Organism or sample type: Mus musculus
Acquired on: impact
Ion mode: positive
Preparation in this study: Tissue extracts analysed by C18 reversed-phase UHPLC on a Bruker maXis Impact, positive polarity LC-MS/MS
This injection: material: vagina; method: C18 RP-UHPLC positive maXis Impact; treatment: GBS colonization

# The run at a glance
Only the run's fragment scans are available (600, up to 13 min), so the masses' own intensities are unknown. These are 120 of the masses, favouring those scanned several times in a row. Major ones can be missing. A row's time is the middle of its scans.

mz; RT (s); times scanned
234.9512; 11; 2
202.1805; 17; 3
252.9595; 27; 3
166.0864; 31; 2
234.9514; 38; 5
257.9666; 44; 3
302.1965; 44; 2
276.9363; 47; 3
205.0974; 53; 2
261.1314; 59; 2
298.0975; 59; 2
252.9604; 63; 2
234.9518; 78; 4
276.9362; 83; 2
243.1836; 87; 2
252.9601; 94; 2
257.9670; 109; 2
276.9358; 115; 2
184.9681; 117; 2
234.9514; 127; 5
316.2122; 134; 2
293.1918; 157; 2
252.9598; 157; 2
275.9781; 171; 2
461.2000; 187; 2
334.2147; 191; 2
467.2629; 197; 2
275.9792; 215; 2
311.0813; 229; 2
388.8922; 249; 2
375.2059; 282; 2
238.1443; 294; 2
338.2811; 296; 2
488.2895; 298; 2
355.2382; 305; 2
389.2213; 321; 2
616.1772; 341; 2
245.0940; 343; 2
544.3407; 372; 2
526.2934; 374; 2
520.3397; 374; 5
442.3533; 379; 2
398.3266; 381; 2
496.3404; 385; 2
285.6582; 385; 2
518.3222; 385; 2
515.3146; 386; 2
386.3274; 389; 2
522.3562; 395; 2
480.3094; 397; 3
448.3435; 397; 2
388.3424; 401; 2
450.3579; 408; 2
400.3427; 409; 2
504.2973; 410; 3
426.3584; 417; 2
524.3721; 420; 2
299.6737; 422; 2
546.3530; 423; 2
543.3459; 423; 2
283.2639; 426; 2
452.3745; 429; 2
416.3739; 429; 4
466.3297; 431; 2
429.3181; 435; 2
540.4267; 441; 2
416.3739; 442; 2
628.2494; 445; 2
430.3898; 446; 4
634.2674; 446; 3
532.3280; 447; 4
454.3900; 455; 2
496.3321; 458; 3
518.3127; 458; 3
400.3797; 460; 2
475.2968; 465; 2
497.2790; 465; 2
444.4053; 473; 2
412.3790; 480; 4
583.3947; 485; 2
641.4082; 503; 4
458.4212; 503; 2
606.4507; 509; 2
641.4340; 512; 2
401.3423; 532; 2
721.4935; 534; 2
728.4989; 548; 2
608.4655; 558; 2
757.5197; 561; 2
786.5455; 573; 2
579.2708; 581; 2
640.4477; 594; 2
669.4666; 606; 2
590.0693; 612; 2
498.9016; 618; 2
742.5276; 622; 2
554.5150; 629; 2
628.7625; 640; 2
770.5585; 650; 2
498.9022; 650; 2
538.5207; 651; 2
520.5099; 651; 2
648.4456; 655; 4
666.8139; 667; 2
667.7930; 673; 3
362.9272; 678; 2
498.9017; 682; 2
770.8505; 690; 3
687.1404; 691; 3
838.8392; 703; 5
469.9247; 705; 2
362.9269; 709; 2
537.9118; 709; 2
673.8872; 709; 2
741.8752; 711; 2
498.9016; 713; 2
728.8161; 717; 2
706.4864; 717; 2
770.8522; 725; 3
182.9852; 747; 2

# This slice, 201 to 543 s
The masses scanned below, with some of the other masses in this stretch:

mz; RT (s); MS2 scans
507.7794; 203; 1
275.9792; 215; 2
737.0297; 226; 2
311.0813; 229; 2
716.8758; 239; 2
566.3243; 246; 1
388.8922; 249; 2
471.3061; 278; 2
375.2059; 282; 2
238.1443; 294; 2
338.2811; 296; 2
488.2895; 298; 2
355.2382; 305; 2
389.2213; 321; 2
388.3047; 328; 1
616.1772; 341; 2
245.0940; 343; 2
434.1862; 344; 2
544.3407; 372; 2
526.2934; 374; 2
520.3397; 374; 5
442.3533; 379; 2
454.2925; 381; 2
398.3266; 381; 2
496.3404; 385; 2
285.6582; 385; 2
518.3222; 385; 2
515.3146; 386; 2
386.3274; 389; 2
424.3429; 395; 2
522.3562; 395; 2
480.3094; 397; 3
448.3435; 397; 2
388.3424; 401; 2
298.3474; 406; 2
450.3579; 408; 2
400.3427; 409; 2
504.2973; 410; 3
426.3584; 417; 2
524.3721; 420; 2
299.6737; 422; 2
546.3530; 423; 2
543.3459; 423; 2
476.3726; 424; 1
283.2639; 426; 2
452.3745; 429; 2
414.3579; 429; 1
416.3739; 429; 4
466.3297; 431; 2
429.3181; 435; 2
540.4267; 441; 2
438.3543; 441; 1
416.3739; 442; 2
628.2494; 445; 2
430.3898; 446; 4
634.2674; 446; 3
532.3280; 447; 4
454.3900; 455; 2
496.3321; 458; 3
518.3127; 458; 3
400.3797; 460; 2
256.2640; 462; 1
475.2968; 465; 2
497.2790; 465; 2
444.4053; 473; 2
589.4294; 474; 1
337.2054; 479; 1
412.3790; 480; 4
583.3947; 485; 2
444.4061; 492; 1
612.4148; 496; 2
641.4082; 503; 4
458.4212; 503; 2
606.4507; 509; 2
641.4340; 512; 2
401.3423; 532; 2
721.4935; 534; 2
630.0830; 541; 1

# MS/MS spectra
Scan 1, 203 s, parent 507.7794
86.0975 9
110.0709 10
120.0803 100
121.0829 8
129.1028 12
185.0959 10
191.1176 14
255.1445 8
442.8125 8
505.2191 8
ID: By mass alone: 129.1028 C6H13N2O+, 120.0803 C8H10N+, 110.0709 C5H8N3+. Often a marker: 120.0803 (phenylalanine immonium); isomers are possible.

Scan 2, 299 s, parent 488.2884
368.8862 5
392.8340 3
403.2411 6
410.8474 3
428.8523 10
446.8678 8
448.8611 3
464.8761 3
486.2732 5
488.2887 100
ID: Tentative composition C28H39N3NaO3+. This scan alone may not settle the call.

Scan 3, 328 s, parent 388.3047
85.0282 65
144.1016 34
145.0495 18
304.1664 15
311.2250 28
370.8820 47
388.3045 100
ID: Lipid: CAR 14:0;O (C21H41NO5, [M+H]+).
Fragment ions:
85.0282: C4H5O2+
144.1016: C7H14NO2+
145.0495: C6H9O4+
388.3045: C21H42NO5+ precursor

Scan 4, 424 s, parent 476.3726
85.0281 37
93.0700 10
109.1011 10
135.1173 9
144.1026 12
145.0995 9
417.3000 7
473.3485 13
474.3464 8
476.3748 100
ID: Lipid: CAR 22:4 (C29H49NO4, [M+H]+).
Fragment ions:
85.0281: C4H5O2+
93.0700: C7H9+
109.1011: C8H13+
135.1173: C10H15+
144.1026: C7H14NO2+
417.3000: C26H41O4+
476.3748: C29H50NO4+ precursor

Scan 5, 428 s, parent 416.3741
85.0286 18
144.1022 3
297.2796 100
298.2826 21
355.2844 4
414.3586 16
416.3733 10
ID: Tentative composition C24H50NO4+. Confidence 0.75.
Candidates for C24H50NO4 [M]+, with the chance of each:
CCCCCCCCCCCCCCCCC(=O)OCC[N+](C)(CCO)CCO (in silico) 0.11
not listed 0.89
Fragment ions:
85.0286: C4H5O2+
297.2796: C19H37O2+
416.3733: C24H50NO4+ precursor

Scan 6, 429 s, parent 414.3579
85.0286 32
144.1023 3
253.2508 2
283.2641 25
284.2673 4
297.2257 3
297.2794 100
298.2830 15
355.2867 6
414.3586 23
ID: Ion formula C24H48NO4+; adduct and structure open. Confidence 0.99. Class: Fatty Acyls.
Fragment ions:
85.0286: C4H5O2+
283.2641: C18H35O2+
297.2794: C19H37O2+
414.3586: C24H48NO4+ precursor

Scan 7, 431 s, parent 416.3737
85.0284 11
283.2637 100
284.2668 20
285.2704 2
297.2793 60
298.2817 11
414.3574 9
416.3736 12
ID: Tentative composition C24H50NO4+. Confidence 0.71.
Fragment ions:
85.0284: C4H5O2+
283.2637: C18H35O2+
297.2793: C19H37O2+
416.3736: C24H50NO4+ precursor

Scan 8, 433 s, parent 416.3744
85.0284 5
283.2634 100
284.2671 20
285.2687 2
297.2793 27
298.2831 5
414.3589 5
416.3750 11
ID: Tentative composition C24H50NO4+. Confidence 0.71.
Fragment ions:
85.0284: C4H5O2+
283.2634: C18H35O2+
297.2793: C19H37O2+
416.3750: C24H50NO4+ precursor

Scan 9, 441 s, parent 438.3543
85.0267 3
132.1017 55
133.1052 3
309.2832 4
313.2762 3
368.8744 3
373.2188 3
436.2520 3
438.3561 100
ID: [M+Na]+ of C24H49NO4; a weak lead is CCCCCCCCCCCCCCCCCC(=O)OCCN(CCO)CCO or something close to it. Confidence 0.68.
Fragment ions:
85.0267: C2H6NaO2+
132.1017: C6H14NO2+
438.3561: C24H49NNaO4+ precursor

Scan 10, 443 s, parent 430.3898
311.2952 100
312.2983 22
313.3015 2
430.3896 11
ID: [M]+ of C25H52NO4; a weak lead is bis(2-hydroxyethyl)-methyl-(2-octadecanoyloxyethyl)azanium, CCCCCCCCCCCCCCCCCC(=O)OCC[N+](C)(CCO)CCO or something close to it. Confidence 0.62.
Fragment ions:
311.2952: C20H39O2+
430.3896: C25H52NO4+ precursor

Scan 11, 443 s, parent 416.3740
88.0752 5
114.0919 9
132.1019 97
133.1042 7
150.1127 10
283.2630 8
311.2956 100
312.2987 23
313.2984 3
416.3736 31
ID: Comes out with scan 9, and the two masses fit one molecule, C24H49NO4, as [M+Na]+ there and [M+H]+ here. [M+H]+ of C24H49NO4; a weak lead is CCCCCCCCCCCCCCCCCC(=O)OCCN(CCO)CCO or something close to it. Confidence 0.63. Class: Fatty Acyls.
Fragment ions:
88.0752: C4H10NO+
114.0919: C6H12NO+
132.1019: C6H14NO2+
150.1127: C6H16NO3+
283.2630: C18H35O2+
311.2956: C20H39O2+
416.3736: C24H50NO4+ precursor

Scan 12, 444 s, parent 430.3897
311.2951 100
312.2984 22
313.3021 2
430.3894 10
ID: [M]+ of C25H52NO4; a weak lead is bis(2-hydroxyethyl)-methyl-(2-octadecanoyloxyethyl)azanium, CCCCCCCCCCCCCCCCCC(=O)OCC[N+](C)(CCO)CCO or something close to it. Confidence 0.62.
Fragment ions:
311.2951: C20H39O2+
430.3894: C25H52NO4+ precursor

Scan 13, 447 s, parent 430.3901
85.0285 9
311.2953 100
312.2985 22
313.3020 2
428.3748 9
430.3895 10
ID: Tentative composition C25H52NO4+. Confidence 0.69.
Candidates for C25H52NO4 [M]+, with the chance of each:
bis(2-hydroxyethyl)-methyl-(2-octadecanoyloxyethyl)azanium, CCCCCCCCCCCCCCCCCC(=O)OCC[N+](C)(CCO)CCO 0.21
not listed 0.79
Fragment ions:
85.0285: C4H5O2+
311.2953: C20H39O2+
430.3895: C25H52NO4+ precursor

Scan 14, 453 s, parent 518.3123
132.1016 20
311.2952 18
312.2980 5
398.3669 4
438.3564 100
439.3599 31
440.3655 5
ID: Ion C24H49NNaO7S+, likely [M+Na]+ of C24H49NO7S; structure open. Confidence 0.89.
Candidates for C24H49NO7S [M+Na]+, with the chance of each:
CCCCCCCCCCCCCCCCCC(=O)OCCN(CCO)CCOS(=O)(=O)O (in silico) 0.21
not listed 0.79
Fragment ions:
132.1016: C6H14NO2+
311.2952: C20H39O2+
438.3564: C24H49NNaO4+

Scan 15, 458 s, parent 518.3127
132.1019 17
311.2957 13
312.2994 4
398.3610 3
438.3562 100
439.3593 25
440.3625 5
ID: Ion C24H49NNaO7S+, likely [M+Na]+ of C24H49NO7S; structure open. Confidence 0.89.
Candidates for C24H49NO7S [M+Na]+, with the chance of each:
CCCCCCCCCCCCCCCCCC(=O)OCCN(CCO)CCOS(=O)(=O)O (in silico) 0.21
not listed 0.79
Fragment ions:
132.1019: C6H14NO2+
438.3562: C24H49NNaO4+

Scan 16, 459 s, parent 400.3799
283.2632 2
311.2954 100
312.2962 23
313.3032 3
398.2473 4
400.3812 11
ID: [M]+ of C24H50NO3; a weak lead is 2-hydroxyethyl-dimethyl-(2-octadecanoyloxyethyl)azanium, CCCCCCCCCCCCCCCCCC(=O)OCC[N+](C)(C)CCO or something close to it. Confidence 0.59.
Fragment ions:
311.2954: C20H39O2+
400.3812: C24H50NO3+ precursor

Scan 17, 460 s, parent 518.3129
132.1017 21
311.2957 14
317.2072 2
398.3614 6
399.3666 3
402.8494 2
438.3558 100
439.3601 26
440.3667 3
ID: Ion C24H49NNaO7S+, likely [M+Na]+ of C24H49NO7S; structure open. Confidence 0.89.
Candidates for C24H49NO7S [M+Na]+, with the chance of each:
CCCCCCCCCCCCCCCCCC(=O)OCCN(CCO)CCOS(=O)(=O)O (in silico) 0.21
not listed 0.79
Fragment ions:
132.1017: C6H14NO2+
438.3558: C24H49NNaO4+

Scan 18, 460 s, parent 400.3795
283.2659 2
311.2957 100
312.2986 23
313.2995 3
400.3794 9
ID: Tentative composition C24H50NO3+. This scan alone may not settle the call.

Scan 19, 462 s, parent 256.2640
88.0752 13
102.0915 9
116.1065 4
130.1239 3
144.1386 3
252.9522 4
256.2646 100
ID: [M+H]+ of C16H33NO; probably Palmitamide, CCCCCCCCCCCCCCCC(N)=O or a near isomer. Confidence 0.75. Class: Fatty Acyls.
Fragment ions:
88.0752: C4H10NO+
102.0915: C5H12NO+
116.1065: C6H14NO+
144.1386: C8H18NO+
256.2646: C16H34NO+ precursor

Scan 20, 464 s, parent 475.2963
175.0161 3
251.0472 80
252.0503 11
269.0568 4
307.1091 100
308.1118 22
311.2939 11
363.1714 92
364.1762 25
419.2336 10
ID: Ion C28H44O4P+, likely [M+H]+ of C28H43O4P; structure open. Confidence 0.90. Class: Organic phosphoric acids and derivatives.
Fragment ions:
251.0472: C12H12O4P+
307.1091: C16H20O4P+
363.1714: C20H28O4P+
419.2336: C24H36O4P+

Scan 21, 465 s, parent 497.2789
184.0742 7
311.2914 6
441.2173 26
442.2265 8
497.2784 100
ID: Comes out with scan 20, and together they fit one molecule, C28H43O4P, as [M+H]+ there and [M+Na]+ here. From this scan alone: [M+H]+ of C24H40N4O5S; best candidate, uncertain: Cc1c(C)c(S(=O)(=O)NC(N)=NCCCC(N)C(=O)OC(C)(C)C)c(C)c2c1OC(C)(C)CC2. This scan alone may not settle the call. Confidence 0.53.
Candidates for C24H40N4O5S [M+H]+, with the chance of each:
Cc1c(C)c(S(=O)(=O)NC(N)=NCCCC(N)C(=O)OC(C)(C)C)c(C)c2c1OC(C)(C)CC2 0.53
not listed 0.47
Fragment ions:
441.2173: C20H33N4O5S+
497.2784: C24H41N4O5S+ precursor

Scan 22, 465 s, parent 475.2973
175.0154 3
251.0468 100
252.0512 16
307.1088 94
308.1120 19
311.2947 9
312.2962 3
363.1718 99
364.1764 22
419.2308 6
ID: Ion C28H44O4P+, likely [M+H]+ of C28H43O4P; structure open. Confidence 0.90. Class: Organic phosphoric acids and derivatives.
Fragment ions:
251.0468: C12H12O4P+
307.1088: C16H20O4P+
363.1718: C20H28O4P+

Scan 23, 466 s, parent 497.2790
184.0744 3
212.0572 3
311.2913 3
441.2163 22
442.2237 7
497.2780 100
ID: Appears at about the same time as scan 20, and together they fit one molecule, C28H43O4P, as [M+H]+ there and [M+Na]+ here. Going by this scan only: [M+H]+ of C24H40N4O5S; best candidate, uncertain: Cc1c(C)c(S(=O)(=O)NC(N)=NCCCC(N)C(=O)OC(C)(C)C)c(C)c2c1OC(C)(C)CC2. This scan alone may not settle the call. Confidence 0.53.
Candidates for C24H40N4O5S [M+H]+, with the chance of each:
Cc1c(C)c(S(=O)(=O)NC(N)=NCCCC(N)C(=O)OC(C)(C)C)c(C)c2c1OC(C)(C)CC2 0.53
not listed 0.47
Fragment ions:
441.2163: C20H33N4O5S+
442.2237: C20H34N4O5S+•
497.2780: C24H41N4O5S+ precursor

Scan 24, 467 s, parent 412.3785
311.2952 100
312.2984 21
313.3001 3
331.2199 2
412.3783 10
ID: Tentative composition C25H50NO3+. Confidence 0.74.
Candidates for C25H50NO3 [M]+, with the chance of each:
2-(4-methylmorpholin-4-ium-4-yl)ethyl octadecanoate, CCCCCCCCCCCCCCCCCC(=O)OCC[N+]1(C)CCOCC1 0.24
not listed 0.76
Fragment ions:
311.2952: C20H39O2+
412.3783: C25H50NO3+ precursor

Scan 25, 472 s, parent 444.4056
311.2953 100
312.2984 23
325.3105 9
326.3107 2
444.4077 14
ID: Tentative composition C26H54NO4+. Confidence 0.68.
Candidates for C26H54NO4 [M]+, with the chance of each:
CCCCCCCCCCCCCCCCCC(=O)OCC[N+](C)(C)CCOCCO (in silico) 0.11
not listed 0.89
Fragment ions:
311.2953: C20H39O2+
325.3105: C21H41O2+
444.4077: C26H54NO4+ precursor

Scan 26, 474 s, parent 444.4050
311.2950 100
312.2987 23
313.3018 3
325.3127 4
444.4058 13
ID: Tentative composition C26H54NO4+. Confidence 0.68.
Candidates for C26H54NO4 [M]+, with the chance of each:
CCCCCCCCCCCCCCCCCC(=O)OCC[N+](C)(C)CCOCCO (in silico) 0.11
not listed 0.89
Fragment ions:
311.2950: C20H39O2+
444.4058: C26H54NO4+ precursor

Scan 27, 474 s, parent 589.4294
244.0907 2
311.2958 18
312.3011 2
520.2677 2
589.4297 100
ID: Tentative composition C32H61O9+. This scan alone may not settle the call.

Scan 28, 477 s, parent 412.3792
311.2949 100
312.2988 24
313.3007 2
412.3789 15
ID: Tentative composition C25H50NO3+. Confidence 0.74.
Candidates for C25H50NO3 [M]+, with the chance of each:
2-(4-methylmorpholin-4-ium-4-yl)ethyl octadecanoate, CCCCCCCCCCCCCCCCCC(=O)OCC[N+]1(C)CCOCC1 0.24
not listed 0.76
Fragment ions:
311.2949: C20H39O2+
412.3789: C25H50NO3+ precursor

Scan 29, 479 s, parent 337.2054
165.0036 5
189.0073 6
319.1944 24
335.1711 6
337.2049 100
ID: Tentative composition C19H30ClN2O+. This scan alone may not settle the call. Confidence 0.73.
Candidates for C19H29ClN2O [M+H]+, with the chance of each:
CN1CCN(CC(c2cccc(Cl)c2)C2(O)CCCCC2)CC1 0.33
not listed 0.67
Fragment ions:
319.1944: C19H28ClN2+
337.2049: C19H30ClN2O+ precursor

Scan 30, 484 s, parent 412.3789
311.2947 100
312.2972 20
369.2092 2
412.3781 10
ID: Tentative composition C25H50NO3+. Confidence 0.74.
Candidates for C25H50NO3 [M]+, with the chance of each:
2-(4-methylmorpholin-4-ium-4-yl)ethyl octadecanoate, CCCCCCCCCCCCCCCCCC(=O)OCC[N+]1(C)CCOCC1 0.24
not listed 0.76
Fragment ions:
311.2947: C20H39O2+
412.3781: C25H50NO3+ precursor

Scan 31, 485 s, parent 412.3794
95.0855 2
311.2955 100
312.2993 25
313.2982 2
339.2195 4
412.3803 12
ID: Tentative composition C25H50NO3+. Confidence 0.74.
Candidates for C25H50NO3 [M]+, with the chance of each:
2-(4-methylmorpholin-4-ium-4-yl)ethyl octadecanoate, CCCCCCCCCCCCCCCCCC(=O)OCC[N+]1(C)CCOCC1 0.24
not listed 0.76
Fragment ions:
311.2955: C20H39O2+
412.3803: C25H50NO3+ precursor

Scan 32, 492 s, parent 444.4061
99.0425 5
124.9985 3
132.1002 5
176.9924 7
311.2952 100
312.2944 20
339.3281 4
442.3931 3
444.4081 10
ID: Tentative composition C26H54NO4+. This scan alone may not settle the call. Confidence 0.50.
Fragment ions:
311.2952: C20H39O2+
444.4081: C26H54NO4+ precursor

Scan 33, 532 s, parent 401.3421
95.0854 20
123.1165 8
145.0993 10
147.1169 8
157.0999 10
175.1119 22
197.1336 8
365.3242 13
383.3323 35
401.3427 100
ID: Ion formula C27H45O2+; adduct and structure open.

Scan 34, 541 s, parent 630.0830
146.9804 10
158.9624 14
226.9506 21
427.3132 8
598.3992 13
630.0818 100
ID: Reads as inorganic or metal-containing ion. Confidence 0.65.

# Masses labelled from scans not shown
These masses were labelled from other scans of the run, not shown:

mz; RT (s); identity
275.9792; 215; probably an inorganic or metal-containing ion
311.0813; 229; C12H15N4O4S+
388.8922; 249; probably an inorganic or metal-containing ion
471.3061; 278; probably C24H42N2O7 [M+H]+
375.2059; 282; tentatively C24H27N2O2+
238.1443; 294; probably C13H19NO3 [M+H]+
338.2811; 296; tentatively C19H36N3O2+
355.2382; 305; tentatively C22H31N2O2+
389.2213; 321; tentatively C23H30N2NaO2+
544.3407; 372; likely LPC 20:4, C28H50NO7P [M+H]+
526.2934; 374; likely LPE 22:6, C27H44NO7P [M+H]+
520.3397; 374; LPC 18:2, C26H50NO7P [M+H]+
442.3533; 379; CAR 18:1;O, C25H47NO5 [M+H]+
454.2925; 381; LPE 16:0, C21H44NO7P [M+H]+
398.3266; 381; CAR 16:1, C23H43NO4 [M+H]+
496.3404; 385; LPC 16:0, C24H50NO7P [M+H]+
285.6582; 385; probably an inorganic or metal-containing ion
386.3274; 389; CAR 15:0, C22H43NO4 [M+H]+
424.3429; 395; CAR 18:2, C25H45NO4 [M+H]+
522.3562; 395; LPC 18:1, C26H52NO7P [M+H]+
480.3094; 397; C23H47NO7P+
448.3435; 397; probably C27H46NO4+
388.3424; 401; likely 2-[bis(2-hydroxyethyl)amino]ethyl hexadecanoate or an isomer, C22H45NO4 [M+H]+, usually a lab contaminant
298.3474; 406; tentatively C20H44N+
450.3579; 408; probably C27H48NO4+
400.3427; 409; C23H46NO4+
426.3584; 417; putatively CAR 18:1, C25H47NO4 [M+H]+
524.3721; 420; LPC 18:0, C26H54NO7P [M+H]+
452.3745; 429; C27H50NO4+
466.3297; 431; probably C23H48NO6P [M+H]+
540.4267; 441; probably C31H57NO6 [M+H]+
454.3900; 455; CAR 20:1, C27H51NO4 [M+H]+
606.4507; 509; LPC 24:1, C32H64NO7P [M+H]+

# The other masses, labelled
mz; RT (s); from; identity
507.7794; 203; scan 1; not assigned
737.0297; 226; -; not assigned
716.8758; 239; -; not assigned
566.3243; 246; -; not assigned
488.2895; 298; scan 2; tentatively C28H39N3NaO3+
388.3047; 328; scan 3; CAR 14:0;O, C21H41NO5 [M+H]+
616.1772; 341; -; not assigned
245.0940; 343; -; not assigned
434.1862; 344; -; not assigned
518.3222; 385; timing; probably [M+Na]+ of the molecule that gives 496.3404 (LPC 16:0)
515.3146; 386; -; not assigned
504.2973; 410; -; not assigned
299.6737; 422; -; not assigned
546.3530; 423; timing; probably [M+Na]+ of the molecule that gives 524.3721 (LPC 18:0)
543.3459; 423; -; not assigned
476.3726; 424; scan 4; CAR 22:4, C29H49NO4 [M+H]+
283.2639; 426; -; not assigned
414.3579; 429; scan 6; C24H48NO4+
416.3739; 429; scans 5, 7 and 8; tentatively C24H50NO4+
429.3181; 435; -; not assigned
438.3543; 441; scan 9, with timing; probably [M+Na]+ of the molecule that gives 416.3739 (tentatively CCCCCCCCCCCCCCCCCC(=O)OCCN(CCO)CCO or an isomer), usually a lab contaminant
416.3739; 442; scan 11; tentatively CCCCCCCCCCCCCCCCCC(=O)OCCN(CCO)CCO or an isomer, C24H49NO4 [M+H]+, usually a lab contaminant
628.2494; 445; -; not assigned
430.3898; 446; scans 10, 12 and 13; tentatively bis(2-hydroxyethyl)-methyl-(2-octadecanoyloxyethyl)azanium or an isomer, C25H52NO4 [M]+, usually a lab contaminant
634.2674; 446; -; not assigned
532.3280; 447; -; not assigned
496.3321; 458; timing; probably [M+H]+ of the molecule that gives 518.3127 (C24H49NO7S)
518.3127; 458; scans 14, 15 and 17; probably C24H49NO7S [M+Na]+
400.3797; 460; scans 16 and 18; tentatively 2-hydroxyethyl-dimethyl-(2-octadecanoyloxyethyl)azanium or an isomer, C24H50NO3 [M]+, usually a lab contaminant
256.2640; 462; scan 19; likely Palmitamide or an isomer, C16H33NO [M+H]+, usually a lab contaminant
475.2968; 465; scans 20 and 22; probably C28H43O4P [M+H]+
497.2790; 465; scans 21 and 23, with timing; tentatively Cc1c(C)c(S(=O)(=O)NC(N)=NCCCC(N)C(=O)OC(C)(C)C)c(C)c2c1OC(C)(C)CC2, C24H40N4O5S [M+H]+, though it may just be [M+Na]+ of the molecule that gives 475.2968 (C28H43O4P)
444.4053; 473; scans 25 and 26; tentatively C26H54NO4+
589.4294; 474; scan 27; tentatively C32H61O9+
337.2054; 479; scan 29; tentatively C19H30ClN2O+
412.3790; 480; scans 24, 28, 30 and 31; tentatively C25H50NO3+
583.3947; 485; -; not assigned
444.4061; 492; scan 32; tentatively C26H54NO4+
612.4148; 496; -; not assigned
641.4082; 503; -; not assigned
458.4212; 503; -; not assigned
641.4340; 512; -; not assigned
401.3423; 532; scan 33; probably C27H45O2+
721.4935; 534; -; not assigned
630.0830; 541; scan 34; probably an inorganic or metal-containing ion

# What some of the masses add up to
- At 385 s, 2 masses probably come from one molecule, LPC 16:0 (C24H50NO7P): 496.3404 [M+H]+ and 518.3222 [M+Na]+.
- At 420 s, 2 masses probably come from one molecule, LPC 18:0 (C26H54NO7P): 524.3721 [M+H]+ and 546.3530 [M+Na]+.
- At 442 s, 2 masses probably come from one molecule, tentatively CCCCCCCCCCCCCCCCCC(=O)OCCN(CCO)CCO or an isomer (C24H49NO4), usually a lab contaminant: 416.3739 [M+H]+ and 438.3543 [M+Na]+.
- At 458 s, 2 masses probably come from one molecule, C24H49NO7S: 518.3127 [M+Na]+ and 496.3321 [M+H]+.